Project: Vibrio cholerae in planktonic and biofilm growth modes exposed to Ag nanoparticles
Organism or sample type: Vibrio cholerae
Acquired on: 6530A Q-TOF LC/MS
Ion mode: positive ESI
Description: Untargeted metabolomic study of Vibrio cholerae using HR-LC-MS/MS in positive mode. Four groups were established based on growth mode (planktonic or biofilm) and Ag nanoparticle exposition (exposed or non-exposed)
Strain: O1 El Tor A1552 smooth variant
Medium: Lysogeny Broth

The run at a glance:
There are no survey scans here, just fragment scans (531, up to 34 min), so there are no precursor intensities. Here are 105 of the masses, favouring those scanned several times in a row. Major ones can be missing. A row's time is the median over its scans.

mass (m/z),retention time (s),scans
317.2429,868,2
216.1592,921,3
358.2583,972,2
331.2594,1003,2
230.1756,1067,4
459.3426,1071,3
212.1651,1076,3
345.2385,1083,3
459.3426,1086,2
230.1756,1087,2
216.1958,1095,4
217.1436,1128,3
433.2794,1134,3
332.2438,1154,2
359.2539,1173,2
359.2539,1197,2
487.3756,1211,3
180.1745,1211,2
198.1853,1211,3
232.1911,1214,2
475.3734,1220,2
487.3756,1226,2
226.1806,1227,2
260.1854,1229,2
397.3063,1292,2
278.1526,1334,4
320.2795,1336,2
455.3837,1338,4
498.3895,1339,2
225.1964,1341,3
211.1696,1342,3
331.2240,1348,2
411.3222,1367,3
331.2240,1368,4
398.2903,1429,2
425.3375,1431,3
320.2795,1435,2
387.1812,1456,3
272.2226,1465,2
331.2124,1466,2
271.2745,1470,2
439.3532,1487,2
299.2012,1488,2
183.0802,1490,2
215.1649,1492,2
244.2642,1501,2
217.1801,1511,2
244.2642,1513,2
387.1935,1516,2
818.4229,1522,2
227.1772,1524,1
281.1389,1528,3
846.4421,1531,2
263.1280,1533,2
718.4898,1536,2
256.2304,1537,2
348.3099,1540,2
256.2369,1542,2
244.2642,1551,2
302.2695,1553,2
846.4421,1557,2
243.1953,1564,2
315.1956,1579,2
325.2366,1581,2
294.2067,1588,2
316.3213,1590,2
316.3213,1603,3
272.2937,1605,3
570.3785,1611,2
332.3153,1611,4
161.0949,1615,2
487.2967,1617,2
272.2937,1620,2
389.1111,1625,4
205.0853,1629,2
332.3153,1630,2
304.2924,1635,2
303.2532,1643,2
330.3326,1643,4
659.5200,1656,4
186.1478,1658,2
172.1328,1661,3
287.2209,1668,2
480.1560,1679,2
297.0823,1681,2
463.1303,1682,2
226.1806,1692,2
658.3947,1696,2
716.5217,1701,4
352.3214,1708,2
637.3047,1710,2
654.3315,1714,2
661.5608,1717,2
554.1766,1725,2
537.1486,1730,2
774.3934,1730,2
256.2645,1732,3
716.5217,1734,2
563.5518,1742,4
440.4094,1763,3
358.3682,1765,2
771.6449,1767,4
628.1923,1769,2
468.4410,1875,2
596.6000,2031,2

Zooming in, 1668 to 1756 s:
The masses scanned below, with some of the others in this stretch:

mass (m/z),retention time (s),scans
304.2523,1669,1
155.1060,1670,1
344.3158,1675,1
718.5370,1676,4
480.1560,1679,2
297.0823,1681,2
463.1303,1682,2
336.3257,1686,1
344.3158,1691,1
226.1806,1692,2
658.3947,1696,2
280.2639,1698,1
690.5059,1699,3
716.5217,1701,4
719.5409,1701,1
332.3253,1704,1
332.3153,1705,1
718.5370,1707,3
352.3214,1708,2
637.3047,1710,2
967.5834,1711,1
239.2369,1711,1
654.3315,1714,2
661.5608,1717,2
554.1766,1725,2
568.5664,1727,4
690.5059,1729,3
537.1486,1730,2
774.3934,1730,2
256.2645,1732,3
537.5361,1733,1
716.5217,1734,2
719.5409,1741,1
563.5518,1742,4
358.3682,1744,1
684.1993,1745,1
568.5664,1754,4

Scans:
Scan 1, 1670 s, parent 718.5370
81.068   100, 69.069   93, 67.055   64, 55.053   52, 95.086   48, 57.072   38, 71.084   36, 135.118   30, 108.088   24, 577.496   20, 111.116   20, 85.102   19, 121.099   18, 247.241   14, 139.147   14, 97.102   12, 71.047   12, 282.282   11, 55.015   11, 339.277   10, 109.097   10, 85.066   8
Composition C39H77NO8P+; not identified further. Class: Glycerophospholipids.
Peak formulas, by exact mass: 577.496: C33H70O5P+ (loss of C6H7NO3); 247.241: C18H31+; 139.147: C10H19+; 135.118: C10H15+; 111.116: C8H15+; 97.102: C7H13+; 95.086: C7H11+; 85.102: C6H13+; 85.066: C5H9O+; 69.069: C5H9+; 67.055: C5H7+; 55.053: C4H7+

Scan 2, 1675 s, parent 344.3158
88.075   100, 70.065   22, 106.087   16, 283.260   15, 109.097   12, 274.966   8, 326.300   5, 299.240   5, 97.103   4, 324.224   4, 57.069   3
[M+H]+ of C20H41NO3; a weak lead is N,N-bis(2-hydroxyethyl)hexadecanamide, CCCCCCCCCCCCCCCC(=O)N(CCO)CCO or something close to it.
Peak formulas, by exact mass: 106.087: C4H12NO2+; 88.075: C4H10NO+; 70.065: C4H8N+

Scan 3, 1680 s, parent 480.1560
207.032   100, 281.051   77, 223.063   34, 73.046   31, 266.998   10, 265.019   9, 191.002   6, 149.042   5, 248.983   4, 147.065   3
Likely siloxane background ion.

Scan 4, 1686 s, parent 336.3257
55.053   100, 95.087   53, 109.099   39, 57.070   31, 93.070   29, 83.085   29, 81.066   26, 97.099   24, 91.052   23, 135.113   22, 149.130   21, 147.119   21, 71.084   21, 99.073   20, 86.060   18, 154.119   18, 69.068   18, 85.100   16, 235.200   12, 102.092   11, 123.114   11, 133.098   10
Composition C22H42NO+; not identified further. A better scan would help confirm this. Some main peaks are unassigned, so the spectrum may be mixed.

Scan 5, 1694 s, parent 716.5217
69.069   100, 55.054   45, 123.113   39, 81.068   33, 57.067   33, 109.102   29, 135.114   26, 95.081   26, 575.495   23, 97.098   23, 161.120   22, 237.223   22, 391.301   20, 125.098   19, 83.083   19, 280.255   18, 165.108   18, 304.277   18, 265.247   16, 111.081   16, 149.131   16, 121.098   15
Lipid PE 34:2 (C39H74NO8P, [M+H]+); chains and positions are not fixed.
Peak formulas, by exact mass: 391.301: C28H39O+; 237.223: C16H29O+; 149.131: C11H17+; 111.081: C7H11O+; 109.102: C8H13+; 69.069: C5H9+; 55.054: C4H7+

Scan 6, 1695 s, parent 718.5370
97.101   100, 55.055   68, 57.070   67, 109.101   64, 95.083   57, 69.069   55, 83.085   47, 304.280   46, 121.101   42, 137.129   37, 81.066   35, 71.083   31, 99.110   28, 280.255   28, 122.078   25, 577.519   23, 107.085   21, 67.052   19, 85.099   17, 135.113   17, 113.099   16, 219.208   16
Likely formula C39H73O8P ([M+NH4]+, ion C39H77NO8P+). Class: Glycerophospholipids.
Peak formulas, by exact mass: 577.519: C37H69O4+ (loss of C2H8NO4P); 121.101: C9H13+; 109.101: C8H13+; 107.085: C8H11+; 97.101: C7H13+; 83.085: C6H11+; 69.069: C5H9+; 57.070: C4H9+; 55.055: C4H7+

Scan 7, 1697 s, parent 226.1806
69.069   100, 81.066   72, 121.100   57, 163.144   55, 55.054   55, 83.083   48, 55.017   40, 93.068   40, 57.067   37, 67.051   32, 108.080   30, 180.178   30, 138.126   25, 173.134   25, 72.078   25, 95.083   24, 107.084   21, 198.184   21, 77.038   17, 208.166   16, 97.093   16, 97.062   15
Mass differences fit CO to 198.184. Fragments with one fitting formula: 69.069 C5H9+, 55.054 C4H7+, 55.017 C3H3O+.

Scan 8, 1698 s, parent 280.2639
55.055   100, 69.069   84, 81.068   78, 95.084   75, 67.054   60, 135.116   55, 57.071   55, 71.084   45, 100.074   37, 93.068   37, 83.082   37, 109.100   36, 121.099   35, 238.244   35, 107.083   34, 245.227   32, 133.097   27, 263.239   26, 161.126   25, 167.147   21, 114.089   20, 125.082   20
Composition C18H34NO+; not identified further.

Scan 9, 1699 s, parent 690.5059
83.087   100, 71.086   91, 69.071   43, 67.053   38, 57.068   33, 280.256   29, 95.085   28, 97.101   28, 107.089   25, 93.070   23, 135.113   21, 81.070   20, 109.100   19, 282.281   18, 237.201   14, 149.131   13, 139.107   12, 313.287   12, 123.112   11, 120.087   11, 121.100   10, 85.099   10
Lipid PE 32:1 (C37H72NO8P, [M+H]+); chains and positions are not fixed.
Peak formulas, by exact mass: 313.287: C23H37+; 282.281: C18H36NO+; 121.100: C9H13+; 109.100: C8H13+; 97.101: C7H13+; 95.085: C7H11+; 93.070: C7H9+; 83.087: C6H11+; 81.070: C6H9+; 71.086: C5H11+

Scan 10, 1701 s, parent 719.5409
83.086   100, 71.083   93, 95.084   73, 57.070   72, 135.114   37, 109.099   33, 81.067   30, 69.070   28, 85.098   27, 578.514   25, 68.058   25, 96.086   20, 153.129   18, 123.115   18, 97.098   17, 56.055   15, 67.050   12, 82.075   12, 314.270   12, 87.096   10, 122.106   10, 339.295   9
Tentative composition C38H76N2O8P+. Another ion of the same compound would help confirm this.

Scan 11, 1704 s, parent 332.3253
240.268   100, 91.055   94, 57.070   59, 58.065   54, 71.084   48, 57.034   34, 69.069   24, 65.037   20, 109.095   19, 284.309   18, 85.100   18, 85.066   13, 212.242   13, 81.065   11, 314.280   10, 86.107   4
Fragments with one fitting formula: 91.055 C7H7+, 85.066 C5H9O+, 71.084 C5H11+, 69.069 C5H9+, 58.065 C3H8N+, 57.070 C4H9+, 57.034 C3H5O+.

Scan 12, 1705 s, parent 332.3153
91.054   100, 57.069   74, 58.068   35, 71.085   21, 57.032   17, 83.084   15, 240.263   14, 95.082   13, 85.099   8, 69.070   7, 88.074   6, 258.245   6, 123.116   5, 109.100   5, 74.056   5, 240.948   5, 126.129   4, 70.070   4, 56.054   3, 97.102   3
Tentative composition C19H42NO3+.
Peak formulas, by exact mass: 258.245: C15H32NO2+ (loss of C4H10O); 123.116: C9H15+; 91.054: C7H7+; 71.085: C5H11+; 69.070: C5H9+; 57.069: C4H9+

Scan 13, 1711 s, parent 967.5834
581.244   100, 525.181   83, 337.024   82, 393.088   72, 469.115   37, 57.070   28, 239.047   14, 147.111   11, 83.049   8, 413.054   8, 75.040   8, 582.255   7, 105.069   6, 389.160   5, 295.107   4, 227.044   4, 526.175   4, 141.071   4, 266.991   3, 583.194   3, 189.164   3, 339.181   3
Fragments with one fitting formula: 147.111 C6H15N2O2+, 57.070 C4H9+.

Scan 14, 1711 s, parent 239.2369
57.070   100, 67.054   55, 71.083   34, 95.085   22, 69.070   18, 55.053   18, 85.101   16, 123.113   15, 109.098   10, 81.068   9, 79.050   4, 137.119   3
Composition C16H31O+; not identified further.
Peak formulas, by exact mass: 95.085: C7H11+ (loss of C9H20O); 85.101: C6H13+ (loss of C10H18O); 69.070: C5H9+ (loss of C11H22O); 67.054: C5H7+ (loss of C11H24O); 57.070: C4H9+ (loss of C12H22O); 55.053: C4H7+ (loss of C12H24O)

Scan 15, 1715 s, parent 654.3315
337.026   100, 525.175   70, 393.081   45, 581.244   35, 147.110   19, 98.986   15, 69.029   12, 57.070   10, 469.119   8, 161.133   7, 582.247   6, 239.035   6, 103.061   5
Tentatively CC(C)(C)c1ccc(OP2(=O)OCC3(CO2)COP(=O)(Oc2ccc(C(C)(C)C)cc2C(C)(C)C)OC3)c(C(C)(C)C)c1 (C33H50O8P2, [M+NH4]+).
Structure candidates for C33H50O8P2 [M+NH4]+, most likely first: CC(C)(C)c1ccc(OP2(=O)OCC3(CO2)COP(=O)(Oc2ccc(C(C)(C)C)cc2C(C)(C)C)OC3)c(C(C)(C)C)c1: 0.69; none of these: 0.31
Peak formulas, by exact mass: 581.244: C29H43O8P2+ (loss of C4H11N); 469.119: C21H27O8P2+ (loss of C12H27N); 161.133: C12H17+; 57.070: C4H9+

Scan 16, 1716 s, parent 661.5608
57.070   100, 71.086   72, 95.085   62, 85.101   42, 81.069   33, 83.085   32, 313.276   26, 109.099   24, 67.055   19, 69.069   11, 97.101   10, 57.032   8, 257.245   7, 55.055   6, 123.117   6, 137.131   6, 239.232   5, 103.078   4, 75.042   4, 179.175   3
Tentative composition C38H77O8+.
Peak formulas, by exact mass: 313.276: C19H37O3+; 123.117: C9H15+; 97.101: C7H13+; 95.085: C7H11+; 85.101: C6H13+; 83.085: C6H11+; 81.069: C6H9+; 71.086: C5H11+; 67.055: C5H7+; 57.070: C4H9+; 55.055: C4H7+

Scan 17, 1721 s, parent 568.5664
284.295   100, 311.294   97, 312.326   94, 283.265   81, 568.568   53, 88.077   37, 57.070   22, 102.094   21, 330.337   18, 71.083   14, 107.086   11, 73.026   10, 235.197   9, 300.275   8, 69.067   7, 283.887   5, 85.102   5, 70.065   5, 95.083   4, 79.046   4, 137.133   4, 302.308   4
Composition C36H74NO3+; not identified further.
Peak formulas, by exact mass: 568.568: precursor; 330.337: C20H44NO2+; 312.326: C20H42NO+; 311.294: C20H39O2+; 284.295: C18H38NO+; 283.265: C18H35O2+; 107.086: C8H11+; 85.102: C6H13+; 57.070: C4H9+

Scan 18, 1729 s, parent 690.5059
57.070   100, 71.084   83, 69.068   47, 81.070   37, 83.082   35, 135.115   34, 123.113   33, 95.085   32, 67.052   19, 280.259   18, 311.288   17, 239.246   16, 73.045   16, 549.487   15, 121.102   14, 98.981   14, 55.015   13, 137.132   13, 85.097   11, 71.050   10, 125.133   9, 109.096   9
Likely formula C37H69O8P ([M+NH4]+, ion C37H73NO8P+). A better scan would help confirm this.
Peak formulas, by exact mass: 549.487: C35H65O4+ (loss of C2H8NO4P); 137.132: C10H17+; 125.133: C9H17+; 121.102: C9H13+; 95.085: C7H11+; 81.070: C6H9+; 71.084: C5H11+; 71.050: C4H7O+; 57.070: C4H9+

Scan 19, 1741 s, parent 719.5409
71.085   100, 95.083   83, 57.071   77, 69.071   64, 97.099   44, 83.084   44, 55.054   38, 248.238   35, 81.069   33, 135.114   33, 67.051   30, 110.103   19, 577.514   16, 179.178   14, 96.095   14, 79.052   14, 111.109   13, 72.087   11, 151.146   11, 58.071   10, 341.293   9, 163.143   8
Tentative composition C39H77NO8P+. What was isolated is the M+1 isotope of that ion.

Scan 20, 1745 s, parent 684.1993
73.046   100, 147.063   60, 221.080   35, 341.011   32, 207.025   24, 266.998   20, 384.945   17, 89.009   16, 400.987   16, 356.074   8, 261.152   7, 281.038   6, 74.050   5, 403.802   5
Likely siloxane background ion. A better scan would help confirm this.

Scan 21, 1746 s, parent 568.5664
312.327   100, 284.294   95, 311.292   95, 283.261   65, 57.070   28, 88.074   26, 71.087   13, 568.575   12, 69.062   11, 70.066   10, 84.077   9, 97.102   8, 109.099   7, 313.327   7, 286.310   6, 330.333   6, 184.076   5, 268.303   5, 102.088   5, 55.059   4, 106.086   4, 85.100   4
Composition C36H74NO3+; not identified further.
Peak formulas, by exact mass: 312.327: C20H42NO+; 311.292: C20H39O2+; 286.310: C18H40NO+; 284.294: C18H38NO+; 283.261: C18H35O2+; 97.102: C7H13+; 71.087: C5H11+; 57.070: C4H9+

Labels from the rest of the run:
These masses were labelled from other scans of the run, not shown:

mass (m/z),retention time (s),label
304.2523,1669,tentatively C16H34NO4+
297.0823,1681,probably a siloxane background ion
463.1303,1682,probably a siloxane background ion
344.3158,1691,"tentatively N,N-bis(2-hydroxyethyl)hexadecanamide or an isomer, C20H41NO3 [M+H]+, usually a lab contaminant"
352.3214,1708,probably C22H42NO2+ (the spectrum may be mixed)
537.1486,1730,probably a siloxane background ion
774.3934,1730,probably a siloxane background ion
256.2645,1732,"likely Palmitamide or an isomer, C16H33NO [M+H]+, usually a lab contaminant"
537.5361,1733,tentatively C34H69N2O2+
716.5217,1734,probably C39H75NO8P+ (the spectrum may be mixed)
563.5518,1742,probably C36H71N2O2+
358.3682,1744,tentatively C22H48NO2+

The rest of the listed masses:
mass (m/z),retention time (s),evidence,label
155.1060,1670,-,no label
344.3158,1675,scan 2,"tentatively N,N-bis(2-hydroxyethyl)hexadecanamide or an isomer, C20H41NO3 [M+H]+, usually a lab contaminant"
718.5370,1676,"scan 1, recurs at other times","C39H77NO8P+ (perhaps background, or a peak's tail)"
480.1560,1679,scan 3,probably a siloxane background ion
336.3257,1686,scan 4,probably C22H42NO+ (the spectrum may be mixed)
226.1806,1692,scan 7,no label
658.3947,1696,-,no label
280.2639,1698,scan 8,probably C18H34NO+
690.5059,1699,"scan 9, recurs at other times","PE 32:1, C37H72NO8P [M+H]+ (perhaps background, or a peak's tail)"
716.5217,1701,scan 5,"PE 34:2, C39H74NO8P [M+H]+"
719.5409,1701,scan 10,tentatively C38H76N2O8P+
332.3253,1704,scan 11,no label
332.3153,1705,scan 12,tentatively C19H42NO3+
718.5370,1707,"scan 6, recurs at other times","probably C39H73O8P [M+NH4]+ (perhaps background, or a peak's tail)"
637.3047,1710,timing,"probably [M+H]+ of the molecule that gives 654.3315 (C33H50O8P2), usually a lab contaminant"
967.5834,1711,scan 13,no label
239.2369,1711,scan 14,C16H31O+
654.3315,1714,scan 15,"tentatively CC(C)(C)c1ccc(OP2(=O)OCC3(CO2)COP(=O)(Oc2ccc(C(C)(C)C)cc2C(C)(C)C)OC3)c(C(C)(C)C)c1, C33H50O8P2 [M+NH4]+, usually a lab contaminant"
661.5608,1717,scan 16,tentatively C38H77O8+
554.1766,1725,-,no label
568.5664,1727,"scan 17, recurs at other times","C36H74NO3+ (perhaps background, or a peak's tail)"
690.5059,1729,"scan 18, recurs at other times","probably C37H69O8P [M+NH4]+ (perhaps background, or a peak's tail)"
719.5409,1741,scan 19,perhaps an isotope peak of C39H77NO8P+
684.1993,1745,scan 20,probably a siloxane background ion
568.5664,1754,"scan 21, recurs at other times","C36H74NO3+ (perhaps background, or a peak's tail)"

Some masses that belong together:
- At 1714 s, 2 masses probably come from one molecule, tentatively CC(C)(C)c1ccc(OP2(=O)OCC3(CO2)COP(=O)(Oc2ccc(C(C)(C)C)cc2C(C)(C)C)OC3)c(C(C)(C)C)c1 (C33H50O8P2), usually a lab contaminant: 654.3315 [M+NH4]+ and 637.3047 [M+H]+.